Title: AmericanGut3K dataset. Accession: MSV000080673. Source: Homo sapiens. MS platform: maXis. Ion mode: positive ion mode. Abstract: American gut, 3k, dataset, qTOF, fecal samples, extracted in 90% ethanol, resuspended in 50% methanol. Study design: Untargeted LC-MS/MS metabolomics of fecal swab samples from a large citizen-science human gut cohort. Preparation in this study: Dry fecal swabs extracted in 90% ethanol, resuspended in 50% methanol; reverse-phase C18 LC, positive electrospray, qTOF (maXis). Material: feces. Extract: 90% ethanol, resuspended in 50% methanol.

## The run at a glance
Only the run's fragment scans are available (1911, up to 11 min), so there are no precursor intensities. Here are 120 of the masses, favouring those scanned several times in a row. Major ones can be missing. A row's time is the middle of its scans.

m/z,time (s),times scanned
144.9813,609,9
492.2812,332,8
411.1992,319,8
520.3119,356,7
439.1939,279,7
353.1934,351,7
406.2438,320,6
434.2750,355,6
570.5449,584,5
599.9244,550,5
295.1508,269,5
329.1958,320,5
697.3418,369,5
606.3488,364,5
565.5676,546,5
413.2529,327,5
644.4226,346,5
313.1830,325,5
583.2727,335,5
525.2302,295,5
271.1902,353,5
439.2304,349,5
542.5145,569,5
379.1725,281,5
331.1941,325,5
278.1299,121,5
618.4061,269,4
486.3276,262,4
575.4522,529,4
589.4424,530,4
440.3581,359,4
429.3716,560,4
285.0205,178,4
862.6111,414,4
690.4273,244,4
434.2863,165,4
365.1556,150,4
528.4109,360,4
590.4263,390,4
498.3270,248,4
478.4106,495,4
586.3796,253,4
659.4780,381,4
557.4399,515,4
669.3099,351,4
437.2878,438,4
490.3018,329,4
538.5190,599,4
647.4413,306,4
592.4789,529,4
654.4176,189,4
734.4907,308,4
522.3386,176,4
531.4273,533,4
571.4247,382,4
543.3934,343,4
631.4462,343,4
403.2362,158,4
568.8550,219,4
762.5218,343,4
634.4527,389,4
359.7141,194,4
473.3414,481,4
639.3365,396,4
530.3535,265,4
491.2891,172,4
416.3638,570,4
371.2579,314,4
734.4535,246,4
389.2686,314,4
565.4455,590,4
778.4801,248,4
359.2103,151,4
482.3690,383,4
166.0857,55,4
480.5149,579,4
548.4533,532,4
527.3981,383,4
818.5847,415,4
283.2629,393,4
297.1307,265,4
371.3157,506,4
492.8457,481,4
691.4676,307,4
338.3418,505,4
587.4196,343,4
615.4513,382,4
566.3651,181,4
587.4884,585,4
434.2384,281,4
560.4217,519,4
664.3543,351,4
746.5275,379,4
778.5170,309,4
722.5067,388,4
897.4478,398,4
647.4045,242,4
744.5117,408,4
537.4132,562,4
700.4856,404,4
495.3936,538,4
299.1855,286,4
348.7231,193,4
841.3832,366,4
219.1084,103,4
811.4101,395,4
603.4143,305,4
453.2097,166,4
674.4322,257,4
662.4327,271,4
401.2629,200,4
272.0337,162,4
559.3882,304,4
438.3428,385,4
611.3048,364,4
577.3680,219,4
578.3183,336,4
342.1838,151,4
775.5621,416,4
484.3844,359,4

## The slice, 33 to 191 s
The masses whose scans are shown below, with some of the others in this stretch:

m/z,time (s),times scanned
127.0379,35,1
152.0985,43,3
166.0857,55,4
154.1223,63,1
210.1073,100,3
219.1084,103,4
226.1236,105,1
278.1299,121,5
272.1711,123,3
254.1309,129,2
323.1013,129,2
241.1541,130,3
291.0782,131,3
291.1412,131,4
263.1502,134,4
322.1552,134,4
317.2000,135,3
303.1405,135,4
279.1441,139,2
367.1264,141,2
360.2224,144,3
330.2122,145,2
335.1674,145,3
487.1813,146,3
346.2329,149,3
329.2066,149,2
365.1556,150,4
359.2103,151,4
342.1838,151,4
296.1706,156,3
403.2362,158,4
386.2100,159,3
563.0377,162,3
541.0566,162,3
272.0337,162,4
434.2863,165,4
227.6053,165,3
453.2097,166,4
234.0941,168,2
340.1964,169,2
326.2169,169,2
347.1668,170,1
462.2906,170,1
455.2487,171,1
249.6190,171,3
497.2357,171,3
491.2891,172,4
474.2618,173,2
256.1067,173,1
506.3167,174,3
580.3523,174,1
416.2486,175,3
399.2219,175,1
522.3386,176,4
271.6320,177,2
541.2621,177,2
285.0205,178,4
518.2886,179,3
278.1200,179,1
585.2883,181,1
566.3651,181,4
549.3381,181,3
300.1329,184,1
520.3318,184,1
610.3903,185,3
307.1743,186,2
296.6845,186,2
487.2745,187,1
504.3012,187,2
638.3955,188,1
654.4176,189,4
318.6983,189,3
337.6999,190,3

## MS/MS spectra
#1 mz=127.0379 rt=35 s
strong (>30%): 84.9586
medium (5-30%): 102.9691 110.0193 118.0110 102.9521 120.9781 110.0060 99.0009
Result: Likely inorganic or metal-containing ion. Estimated probability 0.80.

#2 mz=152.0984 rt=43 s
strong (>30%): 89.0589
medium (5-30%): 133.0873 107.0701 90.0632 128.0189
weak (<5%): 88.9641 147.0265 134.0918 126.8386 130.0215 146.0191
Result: No confident formula. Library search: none.

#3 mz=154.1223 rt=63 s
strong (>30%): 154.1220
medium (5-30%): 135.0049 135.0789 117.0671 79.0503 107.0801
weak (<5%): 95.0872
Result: Ion formula probably C9H16NO+.

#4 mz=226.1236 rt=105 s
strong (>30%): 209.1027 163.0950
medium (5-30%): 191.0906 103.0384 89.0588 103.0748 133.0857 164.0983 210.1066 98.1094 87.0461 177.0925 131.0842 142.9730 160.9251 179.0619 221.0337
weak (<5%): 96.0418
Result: No confident formula. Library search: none.

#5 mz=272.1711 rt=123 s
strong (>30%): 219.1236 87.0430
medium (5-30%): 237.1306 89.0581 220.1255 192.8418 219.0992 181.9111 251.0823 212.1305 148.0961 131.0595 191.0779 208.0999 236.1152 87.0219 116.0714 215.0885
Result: No confident formula. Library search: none.

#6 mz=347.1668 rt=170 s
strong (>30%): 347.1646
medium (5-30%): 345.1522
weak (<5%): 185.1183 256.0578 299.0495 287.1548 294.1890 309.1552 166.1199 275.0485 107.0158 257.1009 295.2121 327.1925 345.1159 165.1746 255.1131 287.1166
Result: Ion formula probably C14H28NaO8+. Another ion of the same compound would help confirm this.

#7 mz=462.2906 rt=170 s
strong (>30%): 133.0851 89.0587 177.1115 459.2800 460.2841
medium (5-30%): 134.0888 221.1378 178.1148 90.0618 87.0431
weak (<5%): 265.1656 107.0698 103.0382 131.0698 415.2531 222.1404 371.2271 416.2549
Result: C19H44NO11+; most likely C19H40O11 as [M+NH4]+. No structure assigned. A better scan would help confirm this. Estimated probability 0.87.
Structure candidates for C19H40O11 [M+NH4]+, most likely first:
- OCCOCCOCCOCCOCCOCCOCCOCCOCCOCO: 0.23
- COC(O)COCCOCCOCCOCCOCCOCCOCCOCCO: 0.03
- none of these: 0.74
Peak formulas, by exact mass:
- 87.0431 C4H7O2+
- 89.0587 C4H9O2+
- 103.0382 C4H7O3+
- 107.0698 C4H11O3+
- 131.0698 C6H11O3+
- 221.1378 C10H21O5+

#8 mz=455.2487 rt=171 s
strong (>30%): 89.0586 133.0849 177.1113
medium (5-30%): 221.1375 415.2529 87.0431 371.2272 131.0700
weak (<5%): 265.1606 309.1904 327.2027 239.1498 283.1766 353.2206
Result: Ion formula probably C20H39O11+. A better scan would help confirm this. Estimated probability 0.83.
Peak formulas, by exact mass:
- 87.0431 C4H7O2+
- 89.0586 C4H9O2+
- 131.0700 C6H11O3+
- 221.1375 C10H21O5+
- 309.1904 C14H29O7+
- 371.2272 C16H35O9+

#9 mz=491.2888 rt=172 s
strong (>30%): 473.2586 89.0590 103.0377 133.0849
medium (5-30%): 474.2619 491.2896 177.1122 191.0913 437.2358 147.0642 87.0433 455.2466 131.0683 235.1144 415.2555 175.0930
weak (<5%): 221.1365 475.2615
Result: Ion formula probably C28H44O5P+. The call may need more than this one scan.

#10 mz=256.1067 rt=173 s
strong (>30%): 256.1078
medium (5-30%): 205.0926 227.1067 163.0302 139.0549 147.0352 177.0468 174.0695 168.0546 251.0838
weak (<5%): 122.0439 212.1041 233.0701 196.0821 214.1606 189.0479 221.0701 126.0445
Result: Mass differences fit H2O + NH3 to 221.0701. No confident formula. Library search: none.

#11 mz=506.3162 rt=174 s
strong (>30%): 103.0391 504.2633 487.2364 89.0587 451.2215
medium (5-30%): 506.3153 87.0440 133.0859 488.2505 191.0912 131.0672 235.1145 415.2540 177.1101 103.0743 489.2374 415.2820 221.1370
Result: C21H48NO12+; most likely C21H44O12 as [M+NH4]+. No structure assigned.

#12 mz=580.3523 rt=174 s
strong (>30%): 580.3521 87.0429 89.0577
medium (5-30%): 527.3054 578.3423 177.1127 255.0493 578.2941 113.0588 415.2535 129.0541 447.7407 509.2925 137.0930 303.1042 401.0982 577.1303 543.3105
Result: Ion formula probably C24H54NO14+. A better scan would help confirm this.

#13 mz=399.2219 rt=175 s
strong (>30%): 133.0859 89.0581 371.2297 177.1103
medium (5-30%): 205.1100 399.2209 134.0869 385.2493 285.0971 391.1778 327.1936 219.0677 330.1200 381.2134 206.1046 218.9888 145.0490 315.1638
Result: The ion is C17H35O10+. A better scan would help confirm this. Much of the strong signal is not assigned to this ion.

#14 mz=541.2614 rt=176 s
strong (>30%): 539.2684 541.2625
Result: Ion formula probably C22H46KO12+. A better scan would help confirm this.

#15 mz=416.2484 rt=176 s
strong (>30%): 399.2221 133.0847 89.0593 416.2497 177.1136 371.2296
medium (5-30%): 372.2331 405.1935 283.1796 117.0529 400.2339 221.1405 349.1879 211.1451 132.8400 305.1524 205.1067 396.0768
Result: Ion formula probably C17H38NO10+. Another ion of the same compound would help confirm this. Estimated probability 0.85.
Peak formulas, by exact mass:
- 89.0593 C4H9O2+
- 205.1067 C9H17O5+
- 399.2221 C17H35O10+
- 416.2497 precursor

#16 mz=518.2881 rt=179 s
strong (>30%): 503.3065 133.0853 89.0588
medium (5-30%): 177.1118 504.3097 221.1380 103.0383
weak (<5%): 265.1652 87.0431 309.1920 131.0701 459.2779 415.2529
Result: By mass alone: 103.0383 C4H7O3+, 89.0588 C4H9O2+. No confident formula. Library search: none.

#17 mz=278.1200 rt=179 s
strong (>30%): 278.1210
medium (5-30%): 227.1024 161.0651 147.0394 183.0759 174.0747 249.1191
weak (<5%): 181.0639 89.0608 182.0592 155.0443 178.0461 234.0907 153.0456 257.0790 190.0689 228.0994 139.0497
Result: By mass alone: 155.0443 C6H7N2O3+, 139.0497 C6H7N2O2+. No confident formula. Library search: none.

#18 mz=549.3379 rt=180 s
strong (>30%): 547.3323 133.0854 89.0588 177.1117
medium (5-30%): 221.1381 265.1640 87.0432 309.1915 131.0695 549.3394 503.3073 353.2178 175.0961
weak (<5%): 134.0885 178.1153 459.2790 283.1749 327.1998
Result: By mass alone: 89.0588 C4H9O2+, 87.0432 C4H7O2+. No confident formula. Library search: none.

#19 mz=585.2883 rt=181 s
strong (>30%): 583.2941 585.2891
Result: Ion formula probably C24H50KO13+. A better scan would help confirm this.

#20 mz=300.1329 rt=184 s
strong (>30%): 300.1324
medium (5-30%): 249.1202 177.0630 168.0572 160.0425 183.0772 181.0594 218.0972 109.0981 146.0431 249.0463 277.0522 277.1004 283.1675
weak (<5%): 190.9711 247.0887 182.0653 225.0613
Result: Ion formula probably C16H18N3O3+. A better scan would help confirm this.

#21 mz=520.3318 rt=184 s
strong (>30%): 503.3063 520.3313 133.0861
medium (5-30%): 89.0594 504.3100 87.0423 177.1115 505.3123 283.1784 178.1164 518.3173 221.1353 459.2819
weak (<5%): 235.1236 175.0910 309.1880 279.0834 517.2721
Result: Likely undecaethylene glycol, OCCOCCOCCOCCOCCOCCOCCOCCOCCOCCOCCO (C22H46O12, [M+NH4]+). Estimated probability 0.83. Likely class: Organooxygen compounds.
Structure candidates for C22H46O12 [M+NH4]+, most likely first:
- undecaethylene glycol, OCCOCCOCCOCCOCCOCCOCCOCCOCCOCCOCCO: 0.83
- none of these: 0.17
Peak formulas, by exact mass:
- 89.0594 C4H9O2+ (*CCOCCO)
- 459.2819 C20H43O11+ (*OCCOCCOCCOCCOCCOCCOCCOCCOCCOCCO)
- 503.3063 C22H47O12+
- 520.3313 precursor

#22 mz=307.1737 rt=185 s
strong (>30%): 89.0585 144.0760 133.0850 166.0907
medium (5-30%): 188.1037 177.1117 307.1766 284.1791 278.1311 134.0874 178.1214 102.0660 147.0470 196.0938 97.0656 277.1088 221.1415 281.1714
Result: By mass alone: 144.0760 C5H10N3O2+, 89.0585 C4H9O2+. No confident formula. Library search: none.

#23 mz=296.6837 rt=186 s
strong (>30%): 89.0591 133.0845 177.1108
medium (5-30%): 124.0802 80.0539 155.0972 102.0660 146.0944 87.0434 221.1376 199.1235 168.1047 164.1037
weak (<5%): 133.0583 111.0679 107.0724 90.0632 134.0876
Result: By mass alone: 89.0591 C4H9O2+, 87.0434 C4H7O2+. No confident formula. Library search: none.

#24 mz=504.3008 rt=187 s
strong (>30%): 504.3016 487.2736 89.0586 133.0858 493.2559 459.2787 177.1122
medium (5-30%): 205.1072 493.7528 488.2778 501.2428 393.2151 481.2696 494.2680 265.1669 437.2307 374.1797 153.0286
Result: Ion formula probably C21H46NO12+. A better scan would help confirm this. Estimated probability 0.80.
Peak formulas, by exact mass:
- 89.0586 C4H9O2+
- 205.1072 C9H17O5+
- 459.2787 C20H43O11+
- 487.2736 C21H43O12+
- 504.3016 precursor

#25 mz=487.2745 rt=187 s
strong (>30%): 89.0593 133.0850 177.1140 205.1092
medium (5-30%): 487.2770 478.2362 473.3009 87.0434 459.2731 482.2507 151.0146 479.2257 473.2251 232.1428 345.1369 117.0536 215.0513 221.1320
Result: Ion formula probably C21H43O12+.

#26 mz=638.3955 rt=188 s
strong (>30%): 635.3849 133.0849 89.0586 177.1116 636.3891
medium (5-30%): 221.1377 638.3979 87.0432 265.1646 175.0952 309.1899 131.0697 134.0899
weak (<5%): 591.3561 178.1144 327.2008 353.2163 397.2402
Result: C27H60NO15+; most likely C27H56O15 as [M+NH4]+. No structure assigned. Estimated probability 0.89. Likely class: Organooxygen compounds.
Structure candidates for C27H56O15 [M+NH4]+, most likely first:
- OCCOCCOCCOCCOCCOCCOCCOCCOCCOCCOCCOCCOCCOCO (in silico): 0.06
- OCCOCCOCCOCCOCCOCCOCCOCCOCCOCCOCCOCCOCC(O)CO (in silico): 0.05
- none of these: 0.89
Peak formulas, by exact mass:
- 87.0432 C4H7O2+
- 89.0586 C4H9O2+
- 131.0697 C6H11O3+
- 175.0952 C8H15O4+
- 221.1377 C10H21O5+
- 265.1646 C12H25O6+
- 309.1899 C14H29O7+
- 327.2008 C14H31O8+
- 591.3561 C26H55O14+
- 638.3979 precursor

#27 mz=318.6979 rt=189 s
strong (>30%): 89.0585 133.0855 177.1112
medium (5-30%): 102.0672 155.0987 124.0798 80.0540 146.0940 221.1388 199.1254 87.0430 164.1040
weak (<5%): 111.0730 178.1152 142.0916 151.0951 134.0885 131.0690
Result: By mass alone: 89.0585 C4H9O2+, 87.0430 C4H7O2+. No confident formula. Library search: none.

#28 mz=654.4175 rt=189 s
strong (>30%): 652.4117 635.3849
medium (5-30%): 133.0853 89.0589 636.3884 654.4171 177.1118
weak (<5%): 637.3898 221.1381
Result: Likely HO-PEG14-OH, OCCOCCOCCOCCOCCOCCOCCOCCOCCOCCOCCOCCOCCOCCO (C28H58O15, [M+NH4]+). What was isolated is the M+2 isotope of that ion. Estimated probability 0.70.

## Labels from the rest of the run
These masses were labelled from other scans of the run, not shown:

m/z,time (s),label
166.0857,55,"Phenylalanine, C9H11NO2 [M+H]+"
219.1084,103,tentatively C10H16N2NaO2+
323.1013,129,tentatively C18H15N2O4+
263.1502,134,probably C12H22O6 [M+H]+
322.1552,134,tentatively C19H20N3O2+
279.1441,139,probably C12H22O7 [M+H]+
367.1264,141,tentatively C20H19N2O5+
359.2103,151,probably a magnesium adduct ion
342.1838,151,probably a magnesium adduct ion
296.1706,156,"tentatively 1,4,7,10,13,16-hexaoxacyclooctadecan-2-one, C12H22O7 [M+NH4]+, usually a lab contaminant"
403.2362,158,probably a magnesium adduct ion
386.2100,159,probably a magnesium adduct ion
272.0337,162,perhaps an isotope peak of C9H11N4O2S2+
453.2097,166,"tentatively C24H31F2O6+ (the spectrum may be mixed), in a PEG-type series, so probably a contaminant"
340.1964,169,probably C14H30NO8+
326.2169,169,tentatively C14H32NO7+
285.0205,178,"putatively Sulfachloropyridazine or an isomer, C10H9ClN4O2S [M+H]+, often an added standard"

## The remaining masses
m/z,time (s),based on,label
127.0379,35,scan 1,probably an inorganic or metal-containing ion
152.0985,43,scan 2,no label
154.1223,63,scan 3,tentatively C9H16NO+
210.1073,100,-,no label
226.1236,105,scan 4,no label
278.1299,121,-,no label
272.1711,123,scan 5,no label
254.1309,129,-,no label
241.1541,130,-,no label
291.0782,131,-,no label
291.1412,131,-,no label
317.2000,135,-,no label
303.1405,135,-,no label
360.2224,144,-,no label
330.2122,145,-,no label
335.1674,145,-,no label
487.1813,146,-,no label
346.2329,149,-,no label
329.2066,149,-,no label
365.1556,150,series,"likely a PEG-type polymer or detergent, one of a series with steps of C2H4O"
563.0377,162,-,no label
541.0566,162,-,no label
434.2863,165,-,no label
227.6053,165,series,"likely a PEG-type polymer or detergent, one of a series with steps of C2H4O"
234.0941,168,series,"likely a PEG-type polymer or detergent, one of a series with steps of C2H4O"
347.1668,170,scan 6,tentatively C14H28NaO8+
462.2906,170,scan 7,probably C19H40O11 [M+NH4]+
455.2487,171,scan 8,tentatively C20H39O11+
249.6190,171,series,"likely a PEG-type polymer or detergent, one of a series with steps of C2H4O"
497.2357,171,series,"likely a PEG-type polymer or detergent, one of a series with steps of C2H4O"
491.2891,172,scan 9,tentatively C28H44O5P+
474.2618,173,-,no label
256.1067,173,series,"likely a PEG-type polymer or detergent, one of a series with steps of C2H4O"
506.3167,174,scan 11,probably C21H44O12 [M+NH4]+
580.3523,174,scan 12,tentatively C24H54NO14+
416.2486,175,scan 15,tentatively C17H38NO10+
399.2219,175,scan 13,probably C17H35O10+ (the spectrum may be mixed)
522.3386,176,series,"likely a PEG-type polymer or detergent, one of a series with steps of C2H4O"
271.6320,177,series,"likely a PEG-type polymer or detergent, one of a series with steps of C2H4O"
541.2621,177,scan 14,"tentatively C22H46KO12+, in a PEG-type series, so probably a contaminant"
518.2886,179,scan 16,no label
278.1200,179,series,"likely a PEG-type polymer or detergent, one of a series with steps of C2H4O"
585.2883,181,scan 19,"tentatively C24H50KO13+, in a PEG-type series, so probably a contaminant"
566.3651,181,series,"likely a PEG-type polymer or detergent, one of a series with steps of C2H4O"
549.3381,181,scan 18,no label
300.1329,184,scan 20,tentatively C16H18N3O3+
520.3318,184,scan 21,"likely undecaethylene glycol, C22H46O12 [M+NH4]+, usually a lab contaminant"
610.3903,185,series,"likely a PEG-type polymer or detergent, one of a series with steps of C2H4O"
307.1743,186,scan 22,no label
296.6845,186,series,"likely a PEG-type polymer or detergent, one of a series with steps of C2H4O"
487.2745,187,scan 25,tentatively C21H43O12+
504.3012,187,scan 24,tentatively C21H46NO12+
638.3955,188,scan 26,probably C27H56O15 [M+NH4]+
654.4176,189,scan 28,"perhaps an isotope peak of C28H62NO15+, in a PEG-type series, so probably a contaminant"
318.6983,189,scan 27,no label
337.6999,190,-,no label